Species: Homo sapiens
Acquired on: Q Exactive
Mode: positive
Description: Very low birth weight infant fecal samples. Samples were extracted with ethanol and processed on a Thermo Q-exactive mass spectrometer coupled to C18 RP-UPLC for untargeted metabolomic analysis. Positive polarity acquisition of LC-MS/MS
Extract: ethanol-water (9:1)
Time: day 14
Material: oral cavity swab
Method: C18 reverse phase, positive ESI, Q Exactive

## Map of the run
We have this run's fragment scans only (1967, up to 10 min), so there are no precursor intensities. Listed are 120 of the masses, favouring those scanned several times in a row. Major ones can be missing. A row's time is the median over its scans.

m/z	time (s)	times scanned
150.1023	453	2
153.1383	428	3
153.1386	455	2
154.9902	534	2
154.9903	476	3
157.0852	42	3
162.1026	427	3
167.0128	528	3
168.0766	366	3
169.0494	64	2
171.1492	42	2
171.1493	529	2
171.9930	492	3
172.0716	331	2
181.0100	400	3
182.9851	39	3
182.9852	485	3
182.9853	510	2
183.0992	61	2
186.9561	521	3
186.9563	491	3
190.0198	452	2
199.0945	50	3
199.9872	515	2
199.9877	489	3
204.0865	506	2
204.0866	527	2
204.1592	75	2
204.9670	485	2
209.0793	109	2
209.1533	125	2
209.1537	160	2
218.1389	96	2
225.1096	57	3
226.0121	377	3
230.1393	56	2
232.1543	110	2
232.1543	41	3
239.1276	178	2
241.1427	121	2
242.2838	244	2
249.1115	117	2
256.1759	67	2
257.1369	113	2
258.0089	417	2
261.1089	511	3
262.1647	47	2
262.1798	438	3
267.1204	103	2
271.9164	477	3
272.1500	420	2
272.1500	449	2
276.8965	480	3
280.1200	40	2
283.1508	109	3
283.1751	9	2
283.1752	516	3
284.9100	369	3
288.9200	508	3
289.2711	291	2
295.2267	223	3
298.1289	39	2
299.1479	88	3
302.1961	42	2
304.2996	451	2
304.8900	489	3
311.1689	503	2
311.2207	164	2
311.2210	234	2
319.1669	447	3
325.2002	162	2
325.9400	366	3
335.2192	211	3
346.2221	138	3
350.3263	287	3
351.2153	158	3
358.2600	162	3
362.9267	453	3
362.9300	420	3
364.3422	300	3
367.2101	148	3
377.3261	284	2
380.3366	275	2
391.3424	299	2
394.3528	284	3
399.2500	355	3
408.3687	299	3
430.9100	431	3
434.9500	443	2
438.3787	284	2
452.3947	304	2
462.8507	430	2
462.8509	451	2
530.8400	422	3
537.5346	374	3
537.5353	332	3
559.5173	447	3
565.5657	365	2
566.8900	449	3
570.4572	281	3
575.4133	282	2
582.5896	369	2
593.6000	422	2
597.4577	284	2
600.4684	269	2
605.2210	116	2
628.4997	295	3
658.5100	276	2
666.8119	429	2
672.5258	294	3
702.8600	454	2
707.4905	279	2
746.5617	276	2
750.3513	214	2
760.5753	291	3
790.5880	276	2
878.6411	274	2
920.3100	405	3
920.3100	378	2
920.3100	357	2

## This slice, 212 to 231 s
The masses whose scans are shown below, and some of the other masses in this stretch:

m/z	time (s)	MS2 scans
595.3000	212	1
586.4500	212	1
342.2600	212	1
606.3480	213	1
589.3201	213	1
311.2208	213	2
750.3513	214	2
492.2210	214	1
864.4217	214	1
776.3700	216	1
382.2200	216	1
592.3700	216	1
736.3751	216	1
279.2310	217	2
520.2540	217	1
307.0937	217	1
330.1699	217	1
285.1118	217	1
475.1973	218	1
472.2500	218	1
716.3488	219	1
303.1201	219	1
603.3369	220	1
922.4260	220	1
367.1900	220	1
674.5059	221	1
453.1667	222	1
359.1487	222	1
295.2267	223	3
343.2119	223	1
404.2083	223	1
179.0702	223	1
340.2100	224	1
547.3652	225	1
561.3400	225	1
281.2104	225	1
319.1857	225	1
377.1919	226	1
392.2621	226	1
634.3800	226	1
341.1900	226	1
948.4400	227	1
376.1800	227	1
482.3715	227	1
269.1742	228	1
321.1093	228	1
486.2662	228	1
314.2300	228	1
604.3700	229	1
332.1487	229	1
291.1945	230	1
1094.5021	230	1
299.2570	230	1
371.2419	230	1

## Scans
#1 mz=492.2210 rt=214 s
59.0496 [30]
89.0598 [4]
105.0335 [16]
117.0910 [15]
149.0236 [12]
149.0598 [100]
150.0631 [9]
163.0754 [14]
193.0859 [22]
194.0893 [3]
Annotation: C25H34NO9+; most likely C25H30O9 as [M+NH4]+. No structure assigned.
Annotated peaks: 193.0859 = C11H13O3+; 163.0754 = C10H11O2+; 149.0598 = C9H9O2+; 149.0236 = C8H5O3+; 117.0910 = C6H13O2+; 105.0335 = C7H5O+; 89.0598 = C4H9O2+; 59.0496 = C3H7O+

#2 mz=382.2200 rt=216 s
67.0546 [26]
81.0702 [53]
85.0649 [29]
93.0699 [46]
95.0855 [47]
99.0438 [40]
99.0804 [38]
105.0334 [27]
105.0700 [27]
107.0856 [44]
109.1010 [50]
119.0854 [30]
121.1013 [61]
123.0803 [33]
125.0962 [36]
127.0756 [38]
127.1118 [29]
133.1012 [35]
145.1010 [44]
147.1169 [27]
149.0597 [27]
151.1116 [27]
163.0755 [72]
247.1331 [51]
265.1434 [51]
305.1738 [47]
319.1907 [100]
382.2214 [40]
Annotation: Low-mass fragments fit 147.1169 C11H15+, 145.1010 C11H13+, 133.1012 C10H13+, 121.1013 C9H13+, 119.0854 C9H11+, 109.1010 C8H13+, 107.0856 C8H11+, 105.0700 C8H9+, 95.0855 C7H11+, 93.0699 C7H9+, 81.0702 C6H9+, 67.0546 C5H7+. Ranked ion formulas (unconfirmed): C20H32NO6+ 0.27.

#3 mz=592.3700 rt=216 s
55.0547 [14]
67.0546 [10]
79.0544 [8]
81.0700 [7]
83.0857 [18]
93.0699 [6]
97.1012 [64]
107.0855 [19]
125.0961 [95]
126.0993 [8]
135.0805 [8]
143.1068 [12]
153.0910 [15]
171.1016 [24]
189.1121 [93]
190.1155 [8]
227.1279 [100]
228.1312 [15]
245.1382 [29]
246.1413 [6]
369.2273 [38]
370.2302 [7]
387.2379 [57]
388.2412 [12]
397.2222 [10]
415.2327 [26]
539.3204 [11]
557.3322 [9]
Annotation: C29H54NO11+; most likely C29H50O11 as [M+NH4]+. No structure assigned.
Annotated peaks: 557.3322 = C29H49O10+ loss of H2O + NH3; 539.3204 = C29H47O9+ loss of 2 H2O + NH3; 415.2327 = C21H35O8+ loss of C8H19NO3; 387.2379 = C20H35O7+; 369.2273 = C20H33O6+; 245.1382 = C12H21O5+; 227.1279 = C12H19O4+; 189.1121 = C9H17O4+; 171.1016 = C9H15O3+; 153.0910 = C9H13O2+; 143.1068 = C8H15O2+; 135.0805 = C9H11O+; 125.0961 = C8H13O+; 107.0855 = C8H11+; 97.1012 = C7H13+; 93.0699 = C7H9+; 83.0857 = C6H11+; 81.0700 = C6H9+; 79.0544 = C6H7+; 67.0546 = C5H7+; 55.0547 = C4H7+

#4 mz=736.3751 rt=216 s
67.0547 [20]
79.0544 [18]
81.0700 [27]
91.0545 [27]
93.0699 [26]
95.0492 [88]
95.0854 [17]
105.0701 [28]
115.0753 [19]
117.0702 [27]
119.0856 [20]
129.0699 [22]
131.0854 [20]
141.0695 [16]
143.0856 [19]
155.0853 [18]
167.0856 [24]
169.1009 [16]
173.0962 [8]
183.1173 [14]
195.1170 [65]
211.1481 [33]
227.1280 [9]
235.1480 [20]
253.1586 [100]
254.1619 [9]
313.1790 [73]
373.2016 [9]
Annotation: Low-mass fragments fit 169.1009 C13H13+, 155.0853 C12H11+, 143.0856 C11H11+, 141.0695 C11H9+, 131.0854 C10H11+, 129.0699 C10H9+, 119.0856 C9H11+, 117.0702 C9H9+, 105.0701 C8H9+, 95.0854 C7H11+, 93.0699 C7H9+, 91.0545 C7H7+, 81.0700 C6H9+, 79.0544 C6H7+, 67.0547 C5H7+. Ranked ion formulas (unconfirmed): C34H58NO16+ 0.30.

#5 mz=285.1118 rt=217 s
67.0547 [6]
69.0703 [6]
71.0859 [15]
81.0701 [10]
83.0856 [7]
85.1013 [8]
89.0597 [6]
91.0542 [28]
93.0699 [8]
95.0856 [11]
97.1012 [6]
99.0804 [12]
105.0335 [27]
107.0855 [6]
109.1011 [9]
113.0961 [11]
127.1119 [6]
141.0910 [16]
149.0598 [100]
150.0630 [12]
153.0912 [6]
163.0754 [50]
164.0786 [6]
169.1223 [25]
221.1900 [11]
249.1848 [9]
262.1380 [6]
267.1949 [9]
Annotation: C17H17O4+; most likely C17H16O4 as [M+H]+. No structure assigned. Likely class: Benzene and substituted derivatives.
Annotated peaks: 163.0754 = C10H11O2+ loss of C7H6O2; 153.0912 = C9H13O2+ loss of C8H4O2; 149.0598 = C9H9O2+ loss of C8H8O2; 107.0855 = C8H11+ loss of C9H6O4; 105.0335 = C7H5O+ loss of C10H12O3; 99.0804 = C6H11O+ loss of C11H6O3; 95.0856 = C7H11+ loss of C10H6O4; 93.0699 = C7H9+ loss of C10H8O4; 91.0542 = C7H7+ loss of C10H10O4; 83.0856 = C6H11+; 81.0701 = C6H9+; 71.0859 = C5H11+; 69.0703 = C5H9+; 67.0547 = C5H7+
Ranked candidates for C17H16O4 [M+H]+: 51% 2-(2-phenylacetyl)oxyethyl benzoate, O=C(Cc1ccccc1)OCCOC(=O)c1ccccc1; 49% none of these

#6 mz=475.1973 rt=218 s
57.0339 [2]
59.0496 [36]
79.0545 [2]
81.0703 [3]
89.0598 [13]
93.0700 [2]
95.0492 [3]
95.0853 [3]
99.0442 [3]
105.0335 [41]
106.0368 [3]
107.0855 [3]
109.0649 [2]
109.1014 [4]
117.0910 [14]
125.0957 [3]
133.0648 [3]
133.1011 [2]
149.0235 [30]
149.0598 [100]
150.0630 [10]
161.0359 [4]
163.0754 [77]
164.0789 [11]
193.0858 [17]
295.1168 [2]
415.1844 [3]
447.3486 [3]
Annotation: Comes out with scan 1, and together they fit one molecule, C25H30O9, as [M+NH4]+ there and [M+H]+ here. Tentatively O=C(OCCOCCOCCOCCOCCOC(=O)c1ccccc1)C(=O)c1ccccc1 or a related isomer (C25H30O9, [M+H]+).
Annotated peaks: 193.0858 = C11H13O3+; 163.0754 = C10H11O2+; 149.0598 = C9H9O2+; 149.0235 = C8H5O3+; 117.0910 = C6H13O2+; 109.1014 = C8H13+; 105.0335 = C7H5O+; 89.0598 = C4H9O2+; 59.0496 = C3H7O+
Ranked candidates for C25H30O9 [M+H]+: 16% O=C(OCCOCCOCCOCCOCCOC(=O)c1ccccc1)C(=O)c1ccccc1; 84% none of these

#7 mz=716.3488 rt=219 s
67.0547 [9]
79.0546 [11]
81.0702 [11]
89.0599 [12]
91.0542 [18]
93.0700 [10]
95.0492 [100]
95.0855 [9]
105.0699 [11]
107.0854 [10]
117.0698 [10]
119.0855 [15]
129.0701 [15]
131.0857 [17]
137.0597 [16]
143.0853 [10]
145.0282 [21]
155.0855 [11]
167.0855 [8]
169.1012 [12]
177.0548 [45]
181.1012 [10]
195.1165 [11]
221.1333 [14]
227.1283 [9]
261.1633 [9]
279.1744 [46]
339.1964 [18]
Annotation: C34H54NO15+; most likely C34H50O15 as [M+NH4]+. No structure assigned.
Annotated peaks: 339.1964 = C22H27O3+; 279.1744 = C20H23O+; 261.1633 = C20H21+; 227.1283 = C12H19O4+; 221.1333 = C17H17+; 195.1165 = C15H15+; 181.1012 = C14H13+; 177.0548 = C10H9O3+; 169.1012 = C13H13+; 167.0855 = C13H11+; 155.0855 = C12H11+; 145.0282 = C9H5O2+; 143.0853 = C11H11+; 137.0597 = C8H9O2+; 131.0857 = C10H11+; 129.0701 = C10H9+; 119.0855 = C9H11+; 117.0698 = C9H9+; 107.0854 = C8H11+; 105.0699 = C8H9+; 95.0855 = C7H11+; 95.0492 = C6H7O+; 93.0700 = C7H9+; 91.0542 = C7H7+; 89.0599 = C4H9O2+; 81.0702 = C6H9+; 79.0546 = C6H7+; 67.0547 = C5H7+

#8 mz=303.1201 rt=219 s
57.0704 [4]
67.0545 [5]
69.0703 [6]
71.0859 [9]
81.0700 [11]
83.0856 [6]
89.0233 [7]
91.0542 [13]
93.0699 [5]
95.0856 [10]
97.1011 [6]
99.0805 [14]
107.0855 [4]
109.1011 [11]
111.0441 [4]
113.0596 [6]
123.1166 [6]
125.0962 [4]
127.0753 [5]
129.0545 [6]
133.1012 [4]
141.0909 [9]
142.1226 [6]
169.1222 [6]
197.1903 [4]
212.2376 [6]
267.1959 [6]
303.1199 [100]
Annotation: Best ion formula, uncertain: C15H20NaO5+.
Annotated peaks: 303.1199 = C15H20NaO5+ (precursor); 169.1222 = C10H17O2+ loss of C5H3NaO3; 141.0909 = C8H13O2+ loss of C7H7NaO3; 133.1012 = C10H13+ loss of C5H7NaO5; 129.0545 = C6H9O3+ loss of C9H11NaO2; 127.0753 = C7H11O2+ loss of C8H9NaO3; 125.0962 = C8H13O+ loss of C7H7NaO4; 123.1166 = C9H15+ loss of C6H5NaO5; 113.0596 = C6H9O2+ loss of C9H11NaO3; 111.0441 = C6H7O2+ loss of C9H13NaO3; 109.1011 = C8H13+ loss of C7H7NaO5; 107.0855 = C8H11+ loss of C7H9NaO5; 99.0805 = C6H11O+; 97.1011 = C7H13+; 95.0856 = C7H11+; 93.0699 = C7H9+; 91.0542 = C7H7+; 89.0233 = C3H5O3+; 83.0856 = C6H11+; 81.0700 = C6H9+; 71.0859 = C5H11+; 69.0703 = C5H9+; 67.0545 = C5H7+; 57.0704 = C4H9+

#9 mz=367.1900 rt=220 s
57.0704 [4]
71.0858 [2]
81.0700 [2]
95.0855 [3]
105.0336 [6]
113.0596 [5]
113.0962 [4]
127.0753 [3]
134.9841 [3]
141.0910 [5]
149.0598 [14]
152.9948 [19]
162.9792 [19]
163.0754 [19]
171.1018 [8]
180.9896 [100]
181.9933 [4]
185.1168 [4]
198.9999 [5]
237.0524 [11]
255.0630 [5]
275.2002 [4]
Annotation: C16H32O7P+; most likely C16H31O7P as [M+H]+. No structure assigned.
Annotated peaks: 255.0630 = C8H16O7P+ loss of C8H16; 237.0524 = C8H14O6P+ loss of C8H18O; 198.9999 = C4H8O7P+ loss of C12H24; 185.1168 = C10H17O3+ loss of C6H15O4P; 180.9896 = C4H6O6P+ loss of C12H26O; 171.1018 = C9H15O3+ loss of C7H17O4P; 163.0754 = C10H11O2+; 162.9792 = C4H4O5P+; 152.9948 = C3H6O5P+; 149.0598 = C9H9O2+; 141.0910 = C8H13O2+; 113.0962 = C7H13O+; 113.0596 = C6H9O2+; 105.0336 = C7H5O+

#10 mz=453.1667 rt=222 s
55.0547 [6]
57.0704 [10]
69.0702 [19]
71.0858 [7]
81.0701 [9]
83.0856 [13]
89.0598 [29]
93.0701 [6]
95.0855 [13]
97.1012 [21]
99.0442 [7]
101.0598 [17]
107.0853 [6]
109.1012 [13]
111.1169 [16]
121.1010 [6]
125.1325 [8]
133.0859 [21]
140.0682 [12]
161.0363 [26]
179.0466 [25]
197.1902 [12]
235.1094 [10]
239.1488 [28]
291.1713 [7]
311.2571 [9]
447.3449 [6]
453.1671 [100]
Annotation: Low-mass fragments fit 125.1325 C9H17+, 121.1010 C9H13+, 111.1169 C8H15+, 109.1012 C8H13+, 107.0853 C8H11+, 97.1012 C7H13+, 95.0855 C7H11+, 93.0701 C7H9+, 89.0598 C4H9O2+, 83.0856 C6H11+, 81.0701 C6H9+, 71.0858 C5H11+, 69.0702 C5H9+, 57.0704 C4H9+, 55.0547 C4H7+. Ranked ion formulas (unconfirmed): C22H30O8P+ 0.42.

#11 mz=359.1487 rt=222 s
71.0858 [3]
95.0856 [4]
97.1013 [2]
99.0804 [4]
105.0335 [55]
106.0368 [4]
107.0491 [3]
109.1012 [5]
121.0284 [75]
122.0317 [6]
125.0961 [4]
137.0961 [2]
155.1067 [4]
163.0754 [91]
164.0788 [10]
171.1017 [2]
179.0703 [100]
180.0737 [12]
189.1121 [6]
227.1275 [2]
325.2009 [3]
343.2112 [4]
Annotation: C20H23O6+; most likely C20H22O6 as [M+H]+. No structure assigned.
Annotated peaks: 189.1121 = C9H17O4+ loss of C11H6O2; 179.0703 = C10H11O3+ loss of C10H12O3; 163.0754 = C10H11O2+ loss of C10H12O4; 125.0961 = C8H13O+; 121.0284 = C7H5O2+; 109.1012 = C8H13+; 105.0335 = C7H5O+

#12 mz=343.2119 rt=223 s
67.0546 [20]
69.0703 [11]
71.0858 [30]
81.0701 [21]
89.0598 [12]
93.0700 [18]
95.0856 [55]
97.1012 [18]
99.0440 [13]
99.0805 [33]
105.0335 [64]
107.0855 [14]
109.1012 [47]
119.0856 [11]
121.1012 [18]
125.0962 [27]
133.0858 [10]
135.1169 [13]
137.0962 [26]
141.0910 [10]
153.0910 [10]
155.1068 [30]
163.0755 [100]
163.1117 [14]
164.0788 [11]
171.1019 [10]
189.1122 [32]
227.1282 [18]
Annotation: Best ion formula, uncertain: C18H31O6+.
Annotated peaks: 227.1282 = C12H19O4+ loss of C6H12O2; 189.1122 = C9H17O4+ loss of C9H14O2; 171.1019 = C9H15O3+ loss of C9H16O3; 163.1117 = C11H15O+ loss of C7H16O5; 163.0755 = C10H11O2+; 155.1068 = C9H15O2+ loss of C9H16O4; 153.0910 = C9H13O2+ loss of C9H18O4; 141.0910 = C8H13O2+; 137.0962 = C9H13O+; 135.1169 = C10H15+; 133.0858 = C6H13O3+; 125.0962 = C8H13O+; 121.1012 = C9H13+; 119.0856 = C9H11+; 109.1012 = C8H13+; 107.0855 = C8H11+; 105.0335 = C7H5O+; 99.0805 = C6H11O+; 99.0440 = C5H7O2+; 97.1012 = C7H13+; 95.0856 = C7H11+; 93.0700 = C7H9+; 89.0598 = C4H9O2+; 81.0701 = C6H9+; 71.0858 = C5H11+; 69.0703 = C5H9+; 67.0546 = C5H7+

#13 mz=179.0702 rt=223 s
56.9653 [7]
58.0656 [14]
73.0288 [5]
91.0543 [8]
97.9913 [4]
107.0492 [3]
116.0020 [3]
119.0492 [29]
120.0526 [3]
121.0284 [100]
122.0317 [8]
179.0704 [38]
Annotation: Ion formula C10H11O3+; adduct and structure open.
Annotated peaks: 179.0704 = C10H11O3+ (precursor); 121.0284 = C7H5O2+ loss of C3H6O; 119.0492 = C8H7O+ loss of C2H4O2; 91.0543 = C7H7+ loss of C3H4O3; 73.0288 = C3H5O2+ loss of C7H6O

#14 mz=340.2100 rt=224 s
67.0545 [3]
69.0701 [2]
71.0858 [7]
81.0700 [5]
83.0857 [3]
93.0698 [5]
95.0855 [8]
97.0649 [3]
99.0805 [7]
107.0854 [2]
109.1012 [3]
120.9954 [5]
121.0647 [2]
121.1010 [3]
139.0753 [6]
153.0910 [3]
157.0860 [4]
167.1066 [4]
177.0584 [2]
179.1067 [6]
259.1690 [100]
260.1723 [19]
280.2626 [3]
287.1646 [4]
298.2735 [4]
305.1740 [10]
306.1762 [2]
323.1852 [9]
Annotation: C18H30NO5+; most likely C18H26O5 as [M+NH4]+. No structure assigned.
Annotated peaks: 323.1852 = C18H27O5+ loss of NH3; 305.1740 = C18H25O4+ loss of H2O + NH3; 287.1646 = C18H23O3+ loss of 2 H2O + NH3; 259.1690 = C17H23O2+; 179.1067 = C11H15O2+ loss of C7H15NO3; 167.1066 = C10H15O2+ loss of C8H15NO3; 139.0753 = C8H11O2+; 99.0805 = C6H11O+; 95.0855 = C7H11+; 93.0698 = C7H9+; 81.0700 = C6H9+; 71.0858 = C5H11+

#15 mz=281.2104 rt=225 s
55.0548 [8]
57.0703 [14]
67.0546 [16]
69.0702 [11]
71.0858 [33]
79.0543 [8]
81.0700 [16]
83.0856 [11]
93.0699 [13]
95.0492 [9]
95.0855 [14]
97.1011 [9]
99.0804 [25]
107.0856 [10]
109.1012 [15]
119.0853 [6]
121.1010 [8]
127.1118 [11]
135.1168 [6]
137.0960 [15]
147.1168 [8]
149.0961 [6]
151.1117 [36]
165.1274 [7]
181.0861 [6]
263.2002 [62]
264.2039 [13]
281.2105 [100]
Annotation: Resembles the [M+H-H2O]+ spectrum of FA 18:3;O2 (m/z 293.2111); the precursor differs by -C. Ion formula C17H29O3+. The link is tentative.
Annotated peaks: 281.2105 = C17H29O3+ (precursor); 263.2002 = C17H27O2+ loss of H2O; 165.1274 = C11H17O+ loss of C6H12O2; 151.1117 = C10H15O+ loss of C7H14O2; 149.0961 = C10H13O+ loss of C7H16O2; 147.1168 = C11H15+ loss of C6H14O3; 137.0960 = C9H13O+ loss of C8H16O2; 135.1168 = C10H15+ loss of C7H14O3; 121.1010 = C9H13+ loss of C8H16O3; 119.0853 = C9H11+ loss of C8H18O3; 109.1012 = C8H13+ loss of C9H16O3; 107.0856 = C8H11+ loss of C9H18O3; 99.0804 = C6H11O+ loss of C11H18O2; 97.1011 = C7H13+ loss of C10H16O3; 95.0855 = C7H11+ loss of C10H18O3; 95.0492 = C6H7O+ loss of C11H22O2; 93.0699 = C7H9+ loss of C10H20O3; 83.0856 = C6H11+ loss of C11H18O3; 81.0700 = C6H9+; 79.0543 = C6H7+; 71.0858 = C5H11+; 69.0702 = C5H9+; 67.0546 = C5H7+; 57.0703 = C4H9+; 55.0548 = C4H7+

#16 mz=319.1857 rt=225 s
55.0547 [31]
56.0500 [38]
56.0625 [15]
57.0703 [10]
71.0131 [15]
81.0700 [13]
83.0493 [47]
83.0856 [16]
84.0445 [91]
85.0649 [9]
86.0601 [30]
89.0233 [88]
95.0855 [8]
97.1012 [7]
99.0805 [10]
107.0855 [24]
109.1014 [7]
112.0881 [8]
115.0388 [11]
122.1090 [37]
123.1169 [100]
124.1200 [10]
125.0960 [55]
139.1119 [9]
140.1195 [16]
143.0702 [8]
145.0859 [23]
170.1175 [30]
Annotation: C14H27N2O6+; most likely C14H23NO6 as [M+NH4]+. No structure assigned. This ion alone may not settle the call.
Annotated peaks: 170.1175 = C9H16NO2+ loss of C5H11NO4; 145.0859 = C7H13O3+ loss of C7H14N2O3; 143.0702 = C7H11O3+ loss of C7H16N2O3; 139.1119 = C9H15O+ loss of C5H12N2O5; 125.0960 = C8H13O+ loss of C6H14N2O5; 123.1169 = C9H15+ loss of C5H12N2O6; 115.0388 = C5H7O3+; 109.1014 = C8H13+; 107.0855 = C8H11+; 99.0805 = C6H11O+; 97.1012 = C7H13+; 95.0855 = C7H11+; 89.0233 = C3H5O3+; 86.0601 = C4H8NO+; 85.0649 = C5H9O+; 84.0445 = C4H6NO+; 83.0856 = C6H11+; 83.0493 = C5H7O+; 81.0700 = C6H9+; 71.0131 = C3H3O2+; 57.0703 = C4H9+; 56.0500 = C3H6N+; 55.0547 = C4H7+

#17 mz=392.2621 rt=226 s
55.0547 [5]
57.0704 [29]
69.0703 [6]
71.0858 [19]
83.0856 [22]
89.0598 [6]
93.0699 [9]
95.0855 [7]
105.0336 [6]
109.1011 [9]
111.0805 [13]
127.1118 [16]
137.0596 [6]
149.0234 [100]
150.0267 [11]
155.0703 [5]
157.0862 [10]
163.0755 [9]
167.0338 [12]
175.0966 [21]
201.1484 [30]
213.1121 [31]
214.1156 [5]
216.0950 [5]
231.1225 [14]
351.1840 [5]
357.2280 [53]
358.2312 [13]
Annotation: Best ion formula, uncertain: C19H38NO7+.
Annotated peaks: 357.2280 = C19H33O6+ loss of H2O + NH3; 231.1225 = C11H19O5+ loss of C8H19NO2; 213.1121 = C11H17O4+; 201.1484 = C11H21O3+ loss of C8H17NO4; 175.0966 = C8H15O4+; 167.0338 = C8H7O4+; 163.0755 = C10H11O2+; 157.0862 = C8H13O3+; 155.0703 = C8H11O3+; 149.0234 = C8H5O3+; 137.0596 = C8H9O2+; 127.1118 = C8H15O+; 111.0805 = C7H11O+; 109.1011 = C8H13+; 105.0336 = C7H5O+; 95.0855 = C7H11+; 93.0699 = C7H9+; 89.0598 = C4H9O2+; 83.0856 = C6H11+; 71.0858 = C5H11+; 69.0703 = C5H9+; 57.0704 = C4H9+; 55.0547 = C4H7+

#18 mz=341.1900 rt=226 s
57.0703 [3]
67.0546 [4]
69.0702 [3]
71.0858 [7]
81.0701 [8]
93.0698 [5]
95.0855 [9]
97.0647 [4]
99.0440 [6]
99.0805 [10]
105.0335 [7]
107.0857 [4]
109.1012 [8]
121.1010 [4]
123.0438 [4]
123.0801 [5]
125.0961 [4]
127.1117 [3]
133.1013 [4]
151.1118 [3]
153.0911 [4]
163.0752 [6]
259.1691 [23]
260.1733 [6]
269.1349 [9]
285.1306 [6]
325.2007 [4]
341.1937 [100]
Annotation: Low-mass fragments fit 133.1013 C10H13+, 121.1010 C9H13+, 109.1012 C8H13+, 107.0857 C8H11+, 95.0855 C7H11+, 93.0698 C7H9+, 81.0701 C6H9+, 71.0858 C5H11+, 69.0702 C5H9+, 67.0546 C5H7+, 57.0703 C4H9+.

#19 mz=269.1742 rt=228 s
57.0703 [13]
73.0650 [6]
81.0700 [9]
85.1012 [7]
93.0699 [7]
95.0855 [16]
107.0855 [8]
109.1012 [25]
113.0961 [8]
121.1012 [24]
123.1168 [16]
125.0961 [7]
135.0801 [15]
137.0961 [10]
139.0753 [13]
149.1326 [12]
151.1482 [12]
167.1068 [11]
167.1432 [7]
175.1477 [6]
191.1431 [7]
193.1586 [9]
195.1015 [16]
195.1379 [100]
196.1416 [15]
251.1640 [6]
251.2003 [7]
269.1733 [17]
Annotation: Ion formula C15H25O4+; adduct and structure open.
Annotated peaks: 269.1733 = C15H25O4+ (precursor); 251.1640 = C15H23O3+ loss of H2O; 195.1379 = C12H19O2+ loss of C3H6O2; 195.1015 = C11H15O3+ loss of C4H10O; 193.1586 = C13H21O+ loss of C2H4O3; 191.1431 = C13H19O+ loss of C2H6O3; 175.1477 = C13H19+ loss of C2H6O4; 167.1432 = C11H19O+ loss of C4H6O3; 167.1068 = C10H15O2+ loss of C5H10O2; 151.1482 = C11H19+ loss of C4H6O4; 149.1326 = C11H17+ loss of C4H8O4; 139.0753 = C8H11O2+ loss of C7H14O2; 137.0961 = C9H13O+ loss of C6H12O3; 135.0801 = C9H11O+ loss of C6H14O3; 125.0961 = C8H13O+ loss of C7H12O3; 123.1168 = C9H15+ loss of C6H10O4; 121.1012 = C9H13+ loss of C6H12O4; 113.0961 = C7H13O+ loss of C8H12O3; 109.1012 = C8H13+ loss of C7H12O4; 107.0855 = C8H11+ loss of C7H14O4; 95.0855 = C7H11+ loss of C8H14O4; 93.0699 = C7H9+ loss of C8H16O4; 85.1012 = C6H13+ loss of C9H12O4; 81.0700 = C6H9+ loss of C9H16O4; 73.0650 = C4H9O+ loss of C11H16O3; 57.0703 = C4H9+

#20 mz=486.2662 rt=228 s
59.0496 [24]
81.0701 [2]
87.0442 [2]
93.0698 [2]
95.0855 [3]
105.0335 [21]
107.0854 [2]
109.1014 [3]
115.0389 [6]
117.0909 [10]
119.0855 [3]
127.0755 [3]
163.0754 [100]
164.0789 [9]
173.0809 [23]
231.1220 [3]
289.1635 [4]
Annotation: C24H40NO9+; most likely C24H36O9 as [M+NH4]+. No structure assigned.
Annotated peaks: 289.1635 = C14H25O6+ loss of C10H15NO3; 173.0809 = C8H13O4+; 163.0754 = C10H11O2+; 117.0909 = C6H13O2+; 115.0389 = C5H7O3+; 105.0335 = C7H5O+; 59.0496 = C3H7O+

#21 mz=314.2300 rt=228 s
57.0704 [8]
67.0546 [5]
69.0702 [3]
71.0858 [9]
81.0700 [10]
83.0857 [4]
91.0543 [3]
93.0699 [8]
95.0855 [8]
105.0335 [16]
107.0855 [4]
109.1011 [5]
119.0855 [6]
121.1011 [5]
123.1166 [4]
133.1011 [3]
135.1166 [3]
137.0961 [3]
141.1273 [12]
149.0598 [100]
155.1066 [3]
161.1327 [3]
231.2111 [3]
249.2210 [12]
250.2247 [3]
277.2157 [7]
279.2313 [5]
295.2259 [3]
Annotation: Best ion formula, uncertain: C17H32NO4+.
Annotated peaks: 149.0598 = C9H9O2+; 141.1273 = C9H17O+ loss of C8H15NO3; 123.1166 = C9H15+ loss of C8H17NO4; 121.1011 = C9H13+ loss of C8H19NO4; 119.0855 = C9H11+; 109.1011 = C8H13+; 105.0335 = C7H5O+; 95.0855 = C7H11+; 93.0699 = C7H9+; 81.0700 = C6H9+; 71.0858 = C5H11+; 67.0546 = C5H7+; 57.0704 = C4H9+

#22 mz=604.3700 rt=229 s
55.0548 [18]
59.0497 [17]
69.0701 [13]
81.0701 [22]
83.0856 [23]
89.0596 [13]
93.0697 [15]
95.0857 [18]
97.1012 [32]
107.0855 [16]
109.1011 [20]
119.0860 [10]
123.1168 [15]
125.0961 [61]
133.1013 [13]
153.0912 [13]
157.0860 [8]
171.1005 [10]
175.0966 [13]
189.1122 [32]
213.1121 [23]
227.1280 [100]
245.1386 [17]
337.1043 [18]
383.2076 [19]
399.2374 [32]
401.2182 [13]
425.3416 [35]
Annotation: C30H54NO11+; most likely C30H50O11 as [M+NH4]+. No structure assigned. Likely class: Glycerolipids.
Annotated peaks: 425.3416 = C29H45O2+; 401.2182 = C20H33O8+; 399.2374 = C21H35O7+; 383.2076 = C20H31O7+; 245.1386 = C12H21O5+; 227.1280 = C12H19O4+; 213.1121 = C11H17O4+; 189.1122 = C9H17O4+; 175.0966 = C8H15O4+; 171.1005 = C9H15O3+; 157.0860 = C8H13O3+; 153.0912 = C9H13O2+; 133.1013 = C10H13+; 125.0961 = C8H13O+; 123.1168 = C9H15+; 119.0860 = C9H11+; 109.1011 = C8H13+; 107.0855 = C8H11+; 97.1012 = C7H13+; 95.0857 = C7H11+; 93.0697 = C7H9+; 89.0596 = C4H9O2+; 83.0856 = C6H11+; 81.0701 = C6H9+; 69.0701 = C5H9+; 59.0497 = C3H7O+; 55.0548 = C4H7+

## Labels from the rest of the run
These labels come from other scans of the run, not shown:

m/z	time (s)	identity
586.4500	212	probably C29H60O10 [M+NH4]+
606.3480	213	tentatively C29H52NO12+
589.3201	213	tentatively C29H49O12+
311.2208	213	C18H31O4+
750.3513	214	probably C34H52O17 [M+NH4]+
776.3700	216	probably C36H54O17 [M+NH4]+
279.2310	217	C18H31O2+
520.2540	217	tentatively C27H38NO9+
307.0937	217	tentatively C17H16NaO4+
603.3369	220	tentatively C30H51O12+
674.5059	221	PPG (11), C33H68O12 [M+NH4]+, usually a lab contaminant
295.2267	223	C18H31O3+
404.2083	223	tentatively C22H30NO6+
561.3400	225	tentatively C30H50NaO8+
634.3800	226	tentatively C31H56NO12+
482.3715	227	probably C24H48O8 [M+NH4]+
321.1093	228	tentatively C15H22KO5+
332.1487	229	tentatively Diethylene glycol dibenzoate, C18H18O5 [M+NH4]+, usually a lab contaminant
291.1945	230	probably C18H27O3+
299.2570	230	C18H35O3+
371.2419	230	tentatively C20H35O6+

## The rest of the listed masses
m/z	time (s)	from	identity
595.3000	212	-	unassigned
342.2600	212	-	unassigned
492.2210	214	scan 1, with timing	probably [M+NH4]+ of the molecule that gives 475.1973 (C25H30O9), usually a lab contaminant
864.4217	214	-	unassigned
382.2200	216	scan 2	unassigned
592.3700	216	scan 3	probably C29H50O11 [M+NH4]+
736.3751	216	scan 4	unassigned
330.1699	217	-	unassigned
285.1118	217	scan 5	probably C17H16O4 [M+H]+
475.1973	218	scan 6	tentatively O=C(OCCOCCOCCOCCOCCOC(=O)c1ccccc1)C(=O)c1ccccc1 or an isomer, C25H30O9 [M+H]+, usually a lab contaminant
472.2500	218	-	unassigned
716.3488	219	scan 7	probably C34H50O15 [M+NH4]+
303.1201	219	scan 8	tentatively C15H20NaO5+
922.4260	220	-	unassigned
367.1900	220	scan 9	probably C16H31O7P [M+H]+
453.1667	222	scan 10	unassigned
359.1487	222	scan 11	probably C20H22O6 [M+H]+
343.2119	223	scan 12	tentatively C18H31O6+
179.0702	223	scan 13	C10H11O3+
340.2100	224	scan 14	probably C18H26O5 [M+NH4]+
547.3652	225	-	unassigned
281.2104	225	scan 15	C17H29O3+
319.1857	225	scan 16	probably C14H23NO6 [M+NH4]+
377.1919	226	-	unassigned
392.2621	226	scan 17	tentatively C19H38NO7+
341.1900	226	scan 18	unassigned
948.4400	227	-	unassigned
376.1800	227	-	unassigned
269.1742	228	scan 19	C15H25O4+
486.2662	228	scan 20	probably C24H36O9 [M+NH4]+
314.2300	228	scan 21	tentatively C17H32NO4+
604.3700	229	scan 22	probably C30H50O11 [M+NH4]+
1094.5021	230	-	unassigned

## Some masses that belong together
- At 218 s, 2 masses probably come from one molecule, tentatively O=C(OCCOCCOCCOCCOCCOC(=O)c1ccccc1)C(=O)c1ccccc1 or an isomer (C25H30O9), usually a lab contaminant: 475.1973 [M+H]+ and 492.2210 [M+NH4]+.